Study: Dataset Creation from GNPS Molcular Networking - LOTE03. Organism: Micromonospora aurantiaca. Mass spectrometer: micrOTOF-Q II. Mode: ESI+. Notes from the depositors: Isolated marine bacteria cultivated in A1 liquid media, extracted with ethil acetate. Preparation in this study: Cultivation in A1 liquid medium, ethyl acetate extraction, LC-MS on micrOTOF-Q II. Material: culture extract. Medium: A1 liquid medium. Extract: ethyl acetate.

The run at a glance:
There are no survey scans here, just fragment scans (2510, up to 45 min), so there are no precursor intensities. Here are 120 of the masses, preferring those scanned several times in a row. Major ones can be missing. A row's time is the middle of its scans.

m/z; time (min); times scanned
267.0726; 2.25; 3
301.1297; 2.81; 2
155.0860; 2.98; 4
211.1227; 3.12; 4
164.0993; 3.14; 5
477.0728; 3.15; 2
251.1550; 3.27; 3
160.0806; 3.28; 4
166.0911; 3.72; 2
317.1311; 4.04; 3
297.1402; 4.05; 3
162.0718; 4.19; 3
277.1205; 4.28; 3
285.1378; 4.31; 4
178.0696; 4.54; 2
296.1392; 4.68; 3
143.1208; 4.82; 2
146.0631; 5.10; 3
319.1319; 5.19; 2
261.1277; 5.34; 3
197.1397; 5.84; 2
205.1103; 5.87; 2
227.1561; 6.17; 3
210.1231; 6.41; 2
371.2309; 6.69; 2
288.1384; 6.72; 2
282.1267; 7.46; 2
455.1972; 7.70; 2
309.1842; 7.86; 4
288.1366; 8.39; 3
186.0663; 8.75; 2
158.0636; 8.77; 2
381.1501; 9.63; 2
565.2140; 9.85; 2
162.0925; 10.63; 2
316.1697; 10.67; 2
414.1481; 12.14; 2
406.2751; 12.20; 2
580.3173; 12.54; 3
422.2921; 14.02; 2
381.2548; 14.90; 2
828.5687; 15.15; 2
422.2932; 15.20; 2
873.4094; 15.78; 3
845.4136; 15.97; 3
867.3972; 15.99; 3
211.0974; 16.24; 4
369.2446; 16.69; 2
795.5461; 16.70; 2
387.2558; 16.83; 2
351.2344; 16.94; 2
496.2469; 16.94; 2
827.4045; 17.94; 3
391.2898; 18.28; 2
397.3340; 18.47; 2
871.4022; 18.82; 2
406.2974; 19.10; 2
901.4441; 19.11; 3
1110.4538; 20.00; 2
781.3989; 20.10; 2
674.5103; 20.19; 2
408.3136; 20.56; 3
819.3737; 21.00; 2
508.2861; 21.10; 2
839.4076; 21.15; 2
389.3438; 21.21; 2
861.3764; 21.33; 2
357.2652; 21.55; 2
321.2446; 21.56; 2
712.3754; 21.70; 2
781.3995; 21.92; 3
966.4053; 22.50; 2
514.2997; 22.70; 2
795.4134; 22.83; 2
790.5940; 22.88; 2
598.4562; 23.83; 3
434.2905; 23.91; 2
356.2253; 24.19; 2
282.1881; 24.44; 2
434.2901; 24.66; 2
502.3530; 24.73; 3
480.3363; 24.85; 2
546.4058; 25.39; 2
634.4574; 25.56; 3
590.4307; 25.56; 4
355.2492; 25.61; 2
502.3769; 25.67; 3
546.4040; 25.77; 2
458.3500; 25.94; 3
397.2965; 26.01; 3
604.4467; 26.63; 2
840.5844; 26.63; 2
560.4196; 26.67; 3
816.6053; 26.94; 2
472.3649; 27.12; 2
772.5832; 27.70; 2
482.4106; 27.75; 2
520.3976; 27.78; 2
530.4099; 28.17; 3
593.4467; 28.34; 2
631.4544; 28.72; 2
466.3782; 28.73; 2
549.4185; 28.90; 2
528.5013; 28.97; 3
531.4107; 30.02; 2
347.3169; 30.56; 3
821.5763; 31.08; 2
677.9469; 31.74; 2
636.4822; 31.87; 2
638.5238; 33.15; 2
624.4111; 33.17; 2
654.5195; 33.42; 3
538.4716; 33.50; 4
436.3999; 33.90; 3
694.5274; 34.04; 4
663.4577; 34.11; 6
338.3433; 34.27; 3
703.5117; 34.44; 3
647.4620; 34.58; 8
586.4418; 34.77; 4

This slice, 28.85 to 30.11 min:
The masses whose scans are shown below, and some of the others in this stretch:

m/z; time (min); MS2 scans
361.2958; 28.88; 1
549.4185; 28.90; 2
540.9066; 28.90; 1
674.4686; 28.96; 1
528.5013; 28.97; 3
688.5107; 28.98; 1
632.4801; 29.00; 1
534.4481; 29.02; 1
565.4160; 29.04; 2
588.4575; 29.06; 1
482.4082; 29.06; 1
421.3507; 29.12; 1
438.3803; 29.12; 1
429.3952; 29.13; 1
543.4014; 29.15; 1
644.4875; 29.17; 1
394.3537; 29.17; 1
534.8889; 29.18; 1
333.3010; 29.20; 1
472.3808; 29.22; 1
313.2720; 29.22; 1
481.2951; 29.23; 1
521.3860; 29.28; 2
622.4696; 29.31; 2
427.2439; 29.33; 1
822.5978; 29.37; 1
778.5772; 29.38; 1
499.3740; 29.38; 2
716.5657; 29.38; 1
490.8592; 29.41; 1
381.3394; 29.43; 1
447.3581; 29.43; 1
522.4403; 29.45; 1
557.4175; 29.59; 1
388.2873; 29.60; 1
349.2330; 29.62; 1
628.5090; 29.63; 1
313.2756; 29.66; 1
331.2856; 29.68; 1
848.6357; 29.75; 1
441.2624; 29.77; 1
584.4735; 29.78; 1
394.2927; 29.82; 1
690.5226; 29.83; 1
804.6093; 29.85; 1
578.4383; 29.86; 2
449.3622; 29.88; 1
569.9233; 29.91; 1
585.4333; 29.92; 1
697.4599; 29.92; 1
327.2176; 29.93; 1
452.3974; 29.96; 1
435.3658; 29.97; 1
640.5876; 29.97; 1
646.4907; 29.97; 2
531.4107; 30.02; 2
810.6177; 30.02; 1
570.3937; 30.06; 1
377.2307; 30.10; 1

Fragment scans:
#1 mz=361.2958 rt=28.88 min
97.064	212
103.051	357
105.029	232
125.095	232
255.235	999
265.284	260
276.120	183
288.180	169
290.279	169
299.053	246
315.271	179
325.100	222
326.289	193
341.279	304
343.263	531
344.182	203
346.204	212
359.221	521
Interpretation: Tentative composition C20H41O5+. A better scan would help confirm this.

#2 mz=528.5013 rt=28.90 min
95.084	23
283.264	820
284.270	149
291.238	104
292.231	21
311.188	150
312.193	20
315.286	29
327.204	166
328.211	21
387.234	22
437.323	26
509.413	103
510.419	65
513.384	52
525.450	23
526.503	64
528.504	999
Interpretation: Candidate ion formulas, none certain: C32H66NO4+ 0.23.

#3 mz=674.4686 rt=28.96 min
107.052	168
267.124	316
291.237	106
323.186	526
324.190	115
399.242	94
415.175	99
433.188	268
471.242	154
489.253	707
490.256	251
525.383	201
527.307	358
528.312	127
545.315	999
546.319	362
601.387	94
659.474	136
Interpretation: Likely CC(C)(C)c1cc(CCC(=O)OCC(CO)(CO)COC(=O)CCc2cc(C(C)(C)C)c(O)c(C(C)(C)C)c2)cc(C(C)(C)C)c1O (C39H60O8, [M+NH4]+). Confidence 0.71. Likely class: Benzene and substituted derivatives.
Possible structures for C39H60O8 [M+NH4]+ (probability): CC(C)(C)c1cc(CCC(=O)OCC(CO)(CO)COC(=O)CCc2cc(C(C)(C)C)c(O)c(C(C)(C)C)c2)cc(C(C)(C)C)c1O 71%; something else 29%
Fragment ions: 545.315 C31H45O8+ (C8H19N lost); 525.383 C30H53O7+ (C9H11NO lost); 489.253 C27H37O8+ (C12H27N lost); 433.188 C23H29O8+; 323.186 C18H27O5+; 267.124 C14H19O5+

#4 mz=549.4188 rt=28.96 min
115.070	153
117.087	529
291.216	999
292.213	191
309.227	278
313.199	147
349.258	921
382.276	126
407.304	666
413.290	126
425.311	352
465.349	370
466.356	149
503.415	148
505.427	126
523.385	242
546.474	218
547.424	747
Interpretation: Precursor loses CO2 to 505.427, CH2O2 to 503.415.

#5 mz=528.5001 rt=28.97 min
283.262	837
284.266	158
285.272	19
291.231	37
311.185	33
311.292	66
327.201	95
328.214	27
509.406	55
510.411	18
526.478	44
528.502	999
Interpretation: Candidate ion formulas, none certain: C32H66NO4+ 0.48.

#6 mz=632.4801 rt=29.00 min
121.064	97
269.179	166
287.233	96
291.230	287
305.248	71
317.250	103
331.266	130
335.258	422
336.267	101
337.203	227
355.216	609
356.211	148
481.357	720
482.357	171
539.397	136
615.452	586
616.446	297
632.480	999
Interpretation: Tentative composition C34H66NO9+. Confidence 0.59.
Fragment ions: 632.480 C34H66NO9+ (precursor); 616.446 C33H62NO9+ (CH4 lost); 615.452 C34H63O9+ (NH3 lost); 539.397 C31H55O7+; 337.203 C19H29O5+; 336.267 C24H34N+; 335.258 C21H35O3+; 331.266 C22H35O2+; 317.250 C21H33O2+; 305.248 C20H33O2+; 291.230 C19H31O2+; 121.064 C8H9O+

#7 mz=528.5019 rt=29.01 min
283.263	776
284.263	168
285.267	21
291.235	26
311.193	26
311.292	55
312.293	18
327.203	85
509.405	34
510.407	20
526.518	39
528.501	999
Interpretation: Candidate ion formulas, none certain: C32H66NO4+ 0.50. If C32H66NO4+: assigned ions: 311.292 C20H39O2+, 283.263 C18H35O2+.

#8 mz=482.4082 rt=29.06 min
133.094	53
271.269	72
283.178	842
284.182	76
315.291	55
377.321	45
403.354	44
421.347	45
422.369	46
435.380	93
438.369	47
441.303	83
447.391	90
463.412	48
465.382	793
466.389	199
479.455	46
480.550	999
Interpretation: C25H56NO7+; most likely C25H52O7 as [M+NH4]+. No structure assigned. A better scan would help confirm this. Confidence 0.76.
Possible structures for C25H52O7 [M+NH4]+ (probability): CCCCCCCCCCCCCOCCOCCOCCOCCOCCOCCO 24%; CC(C)CCCCCCCCCCOCCOCCOCCOCCOCCOCCO 11%; something else 65%
Fragment ions: 465.382 C25H53O7+ (NH3 lost); 283.178 C12H27O7+ (C13H29N lost)

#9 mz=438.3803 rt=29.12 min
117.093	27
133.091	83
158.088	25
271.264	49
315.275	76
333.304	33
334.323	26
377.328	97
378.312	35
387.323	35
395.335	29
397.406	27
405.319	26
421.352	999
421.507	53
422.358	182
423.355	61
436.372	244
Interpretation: C23H52NO6+; most likely C23H48O6 as [M+NH4]+. No structure assigned. Confidence 0.87. Likely class: Organooxygen compounds. A better scan would help confirm this.
Possible structures for C23H48O6 [M+NH4]+ (probability): 2-[2-[2-[2-(2-tridecoxyethoxy)ethoxy]ethoxy]ethoxy]ethanol, CCCCCCCCCCCCCOCCOCCOCCOCCOCCO 17%; CC(C)CCCCCCCCCCOCCOCCOCCOCCOCCO 6%; something else 77%
Fragment ions: 421.352 C23H49O6+ (NH3 lost); 377.328 C21H45O5+ (C2H7NO lost)

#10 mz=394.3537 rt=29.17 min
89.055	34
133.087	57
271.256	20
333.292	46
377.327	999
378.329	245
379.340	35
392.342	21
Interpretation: Precursor loses NH3 to 377.327.

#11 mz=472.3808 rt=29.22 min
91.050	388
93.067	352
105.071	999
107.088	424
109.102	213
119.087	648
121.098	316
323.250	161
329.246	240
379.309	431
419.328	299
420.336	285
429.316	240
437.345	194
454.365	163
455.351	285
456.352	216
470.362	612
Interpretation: Tentative composition C30H50NO3+. Confidence 0.83.
Fragment ions: 456.352 C29H46NO3+ (CH4 lost); 455.351 C30H47O3+ (NH3 lost); 454.365 C30H48NO2+ (H2O lost); 437.345 C30H45O2+ (H2O + NH3 lost); 419.328 C30H43O+ (2 H2O + NH3 lost); 329.246 C22H33O2+ (C8H17NO lost); 119.087 C9H11+; 109.102 C8H13+; 105.071 C8H9+

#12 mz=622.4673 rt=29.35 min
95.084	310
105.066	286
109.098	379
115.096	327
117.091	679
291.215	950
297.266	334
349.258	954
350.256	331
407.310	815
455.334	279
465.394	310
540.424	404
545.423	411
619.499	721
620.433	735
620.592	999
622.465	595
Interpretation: Low-mass fragments fit 115.096 C4H11N4+.

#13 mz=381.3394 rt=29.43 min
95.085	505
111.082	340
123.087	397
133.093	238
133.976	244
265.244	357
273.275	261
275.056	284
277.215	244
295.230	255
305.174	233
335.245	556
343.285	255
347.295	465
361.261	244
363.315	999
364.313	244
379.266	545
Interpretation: Precursor loses NH3 to 364.313. Low-mass fragments fit 111.082 C7H11O+.

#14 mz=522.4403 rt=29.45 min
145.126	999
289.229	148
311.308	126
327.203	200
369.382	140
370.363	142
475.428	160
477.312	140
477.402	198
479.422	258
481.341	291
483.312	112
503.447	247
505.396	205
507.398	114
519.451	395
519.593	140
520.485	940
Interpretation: Tentative composition C28H60NO7+. A better scan would help confirm this. Some main peaks are unassigned, so the spectrum may be mixed.

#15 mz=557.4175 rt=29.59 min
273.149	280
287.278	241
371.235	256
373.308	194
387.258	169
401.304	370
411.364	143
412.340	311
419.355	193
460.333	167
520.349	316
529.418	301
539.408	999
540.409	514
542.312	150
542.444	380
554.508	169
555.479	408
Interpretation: Precursor loses H2O to 539.408, CO to 529.418.

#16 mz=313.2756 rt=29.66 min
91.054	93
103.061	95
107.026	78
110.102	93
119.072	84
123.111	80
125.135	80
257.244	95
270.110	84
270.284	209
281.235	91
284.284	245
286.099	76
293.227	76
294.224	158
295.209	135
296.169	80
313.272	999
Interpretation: The ion is C19H37O3+. Another ion of the same compound would help confirm this.

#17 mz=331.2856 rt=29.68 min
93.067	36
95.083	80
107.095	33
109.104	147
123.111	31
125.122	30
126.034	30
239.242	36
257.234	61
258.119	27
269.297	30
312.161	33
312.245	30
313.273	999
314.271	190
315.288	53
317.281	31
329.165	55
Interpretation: Tentatively the lipid MG 16:0 (C19H38O4, [M+H]+). Confidence 0.56.
Fragment ions: 313.273 C19H37O3+ (H2O lost)

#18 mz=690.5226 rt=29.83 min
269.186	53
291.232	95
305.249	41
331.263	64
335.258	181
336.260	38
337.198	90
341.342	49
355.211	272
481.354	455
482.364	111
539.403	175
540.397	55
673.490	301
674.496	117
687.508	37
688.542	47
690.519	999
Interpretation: Tentative composition C37H72NO10+. Confidence 0.51.
Fragment ions: 690.519 C37H72NO10+ (precursor); 673.490 C37H69O10+ (NH3 lost); 482.364 C24H52NO8+; 355.211 C19H31O6+; 341.342 C22H45O2+; 335.258 C21H35O3+; 331.263 C22H35O2+; 305.249 C20H33O2+; 291.232 C19H31O2+

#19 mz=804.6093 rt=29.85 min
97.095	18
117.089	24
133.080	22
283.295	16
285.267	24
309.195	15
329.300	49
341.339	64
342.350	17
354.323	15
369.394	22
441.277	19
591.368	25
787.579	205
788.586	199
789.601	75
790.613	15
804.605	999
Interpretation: Tentative composition C40H86NO14+. A better scan would help confirm this.

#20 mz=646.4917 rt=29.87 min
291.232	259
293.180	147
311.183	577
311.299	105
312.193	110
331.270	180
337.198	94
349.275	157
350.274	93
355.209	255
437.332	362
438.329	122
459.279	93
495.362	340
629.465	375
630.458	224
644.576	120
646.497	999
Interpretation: Tentative composition C35H68NO9+. Confidence 0.63.
Fragment ions: 646.497 C35H68NO9+ (precursor); 630.458 C34H64NO9+ (CH4 lost); 629.465 C35H65O9+ (NH3 lost); 349.275 C22H37O3+; 291.232 C19H31O2+

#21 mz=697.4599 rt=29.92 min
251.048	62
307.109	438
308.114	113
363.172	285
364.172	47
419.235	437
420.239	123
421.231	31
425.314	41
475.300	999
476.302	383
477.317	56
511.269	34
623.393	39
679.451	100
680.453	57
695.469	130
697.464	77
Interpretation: Precursor loses H2O to 679.451. Candidate ion formulas, none certain: C44H61N2O5+ 0.13.

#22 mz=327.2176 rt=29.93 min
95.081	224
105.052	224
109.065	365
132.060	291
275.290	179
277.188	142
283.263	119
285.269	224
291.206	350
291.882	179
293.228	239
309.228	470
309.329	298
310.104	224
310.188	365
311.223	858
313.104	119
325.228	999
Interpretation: Precursor loses NH3 to 310.188, H2S to 293.228.

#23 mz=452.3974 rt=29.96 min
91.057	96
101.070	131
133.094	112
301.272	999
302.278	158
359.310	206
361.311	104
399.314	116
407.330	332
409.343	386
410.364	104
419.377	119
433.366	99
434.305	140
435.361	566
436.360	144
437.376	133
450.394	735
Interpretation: Low-mass fragments fit 101.070 C4H9N2O+.

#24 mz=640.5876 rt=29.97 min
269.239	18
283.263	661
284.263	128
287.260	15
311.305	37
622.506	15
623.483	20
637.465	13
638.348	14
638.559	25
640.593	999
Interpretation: Tentative composition C39H78NO5+. A better scan would help confirm this. Confidence 0.76.
Fragment ions: 640.593 C39H78NO5+ (precursor); 283.263 C18H35O2+

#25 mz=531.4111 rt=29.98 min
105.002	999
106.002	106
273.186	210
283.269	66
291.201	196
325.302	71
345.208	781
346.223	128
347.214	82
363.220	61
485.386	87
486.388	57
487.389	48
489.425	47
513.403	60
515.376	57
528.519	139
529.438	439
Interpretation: [M+H]+ of C30H58O5S; a weak lead is CCCCCCCCCCCCOC(=O)CCSCCC(=O)OCCCCCCC(O)CCCCC or something close to it. Confidence 0.58. Likely class: Carboxylic acids and derivatives.
Fragment ions: 515.376 C29H55O5S+ (CH4 lost); 513.403 C30H57O4S+ (H2O lost); 363.220 C18H35O5S+ (C12H24 lost); 345.208 C18H33O4S+ (C12H26O lost); 291.201 C15H31O3S+; 105.002 C3H5O2S+

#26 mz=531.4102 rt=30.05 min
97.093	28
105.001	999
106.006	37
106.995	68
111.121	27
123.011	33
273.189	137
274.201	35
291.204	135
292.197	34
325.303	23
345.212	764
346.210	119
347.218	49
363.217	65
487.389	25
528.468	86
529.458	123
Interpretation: C30H59O5S+; most likely C30H58O5S as [M+H]+. No structure assigned. Confidence 0.95. Likely class: Carboxylic acids and derivatives.
Possible structures for C30H58O5S [M+H]+ (probability): Didodecyl 3,3'-sulphinylbispropionate, CCCCCCCCCCCCOC(=O)CC[S+]([O-])CCC(=O)OCCCCCCCCCCCC 20%; CCCCCCCCCCCCOC(=O)CCSCCC(=O)OCCCCCCC(O)CCCCC 13%; something else 67%
Fragment ions: 363.217 C18H35O5S+ (C12H24 lost); 345.212 C18H33O4S+ (C12H26O lost); 273.189 C15H29O2S+; 105.001 C3H5O2S+

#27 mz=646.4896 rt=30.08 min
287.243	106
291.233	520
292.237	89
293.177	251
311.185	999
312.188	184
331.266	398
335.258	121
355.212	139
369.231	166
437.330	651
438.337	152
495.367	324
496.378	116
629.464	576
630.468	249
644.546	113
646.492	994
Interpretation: Tentative composition C35H68NO9+. Confidence 0.63.
Fragment ions: 646.492 C35H68NO9+ (precursor); 629.464 C35H65O9+ (NH3 lost); 355.212 C19H31O6+; 335.258 C21H35O3+; 331.266 C22H35O2+; 311.185 C17H27O5+; 293.177 C17H25O4+; 291.233 C19H31O2+

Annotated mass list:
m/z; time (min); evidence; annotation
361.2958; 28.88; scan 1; tentatively C20H41O5+
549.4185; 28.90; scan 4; unlabelled
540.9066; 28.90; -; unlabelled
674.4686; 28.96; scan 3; likely CC(C)(C)c1cc(CCC(=O)OCC(CO)(CO)COC(=O)CCc2cc(C(C)(C)C)c(O)c(C(C)(C)C)c2)cc(C(C)(C)C)c1O, C39H60O8 [M+NH4]+, usually a lab contaminant
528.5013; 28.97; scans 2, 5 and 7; unlabelled
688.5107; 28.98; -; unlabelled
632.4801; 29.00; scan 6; tentatively C34H66NO9+
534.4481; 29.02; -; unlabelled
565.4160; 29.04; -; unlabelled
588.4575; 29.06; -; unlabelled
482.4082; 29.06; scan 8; probably C25H52O7 [M+NH4]+, in a PEG-type series, so probably a contaminant
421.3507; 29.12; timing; probably [M+H]+ of the molecule that gives 438.3803 (C23H48O6), in a PEG-type series, so probably a contaminant
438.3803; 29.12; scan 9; probably C23H48O6 [M+NH4]+, in a PEG-type series, so probably a contaminant
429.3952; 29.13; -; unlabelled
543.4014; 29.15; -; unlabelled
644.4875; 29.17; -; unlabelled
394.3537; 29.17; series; probably a PEG-type polymer or detergent, in a series 44.026 Da apart in neutral mass
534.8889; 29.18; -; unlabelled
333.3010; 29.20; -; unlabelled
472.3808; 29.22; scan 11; tentatively C30H50NO3+
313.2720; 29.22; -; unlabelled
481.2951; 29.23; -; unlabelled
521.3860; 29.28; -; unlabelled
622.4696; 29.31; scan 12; unlabelled
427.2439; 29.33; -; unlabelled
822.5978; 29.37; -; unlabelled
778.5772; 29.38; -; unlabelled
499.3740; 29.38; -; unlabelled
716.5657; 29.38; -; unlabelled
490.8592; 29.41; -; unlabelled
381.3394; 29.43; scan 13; unlabelled
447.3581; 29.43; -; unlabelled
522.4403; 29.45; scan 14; tentatively C28H60NO7+ (the spectrum may be mixed)
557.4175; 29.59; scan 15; unlabelled
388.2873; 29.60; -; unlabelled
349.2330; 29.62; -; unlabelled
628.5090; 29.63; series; probably a PEG-type polymer or detergent, in a series 44.026 Da apart in neutral mass
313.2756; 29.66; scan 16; probably C19H37O3+
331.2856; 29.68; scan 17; tentatively MG 16:0, C19H38O4 [M+H]+
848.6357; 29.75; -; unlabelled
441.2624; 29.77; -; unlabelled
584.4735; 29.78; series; probably a PEG-type polymer or detergent, in a series 44.026 Da apart in neutral mass
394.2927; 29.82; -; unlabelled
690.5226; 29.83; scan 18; tentatively C37H72NO10+
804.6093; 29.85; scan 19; tentatively C40H86NO14+
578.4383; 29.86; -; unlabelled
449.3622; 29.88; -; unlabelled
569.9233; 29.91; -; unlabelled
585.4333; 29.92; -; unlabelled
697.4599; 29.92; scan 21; unlabelled
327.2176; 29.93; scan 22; unlabelled
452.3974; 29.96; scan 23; unlabelled
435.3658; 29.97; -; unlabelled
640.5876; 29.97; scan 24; tentatively C39H78NO5+
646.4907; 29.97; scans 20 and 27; tentatively C35H68NO9+
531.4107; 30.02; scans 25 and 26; tentatively CCCCCCCCCCCCOC(=O)CCSCCC(=O)OCCCCCCC(O)CCCCC or an isomer, C30H58O5S [M+H]+, usually a lab contaminant
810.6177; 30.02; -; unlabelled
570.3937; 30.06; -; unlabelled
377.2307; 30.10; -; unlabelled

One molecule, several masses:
- At 29.12 min, 2 masses probably come from one molecule, C23H48O6, in a PEG-type series, so probably a contaminant: 438.3803 [M+NH4]+ and 421.3507 [M+H]+.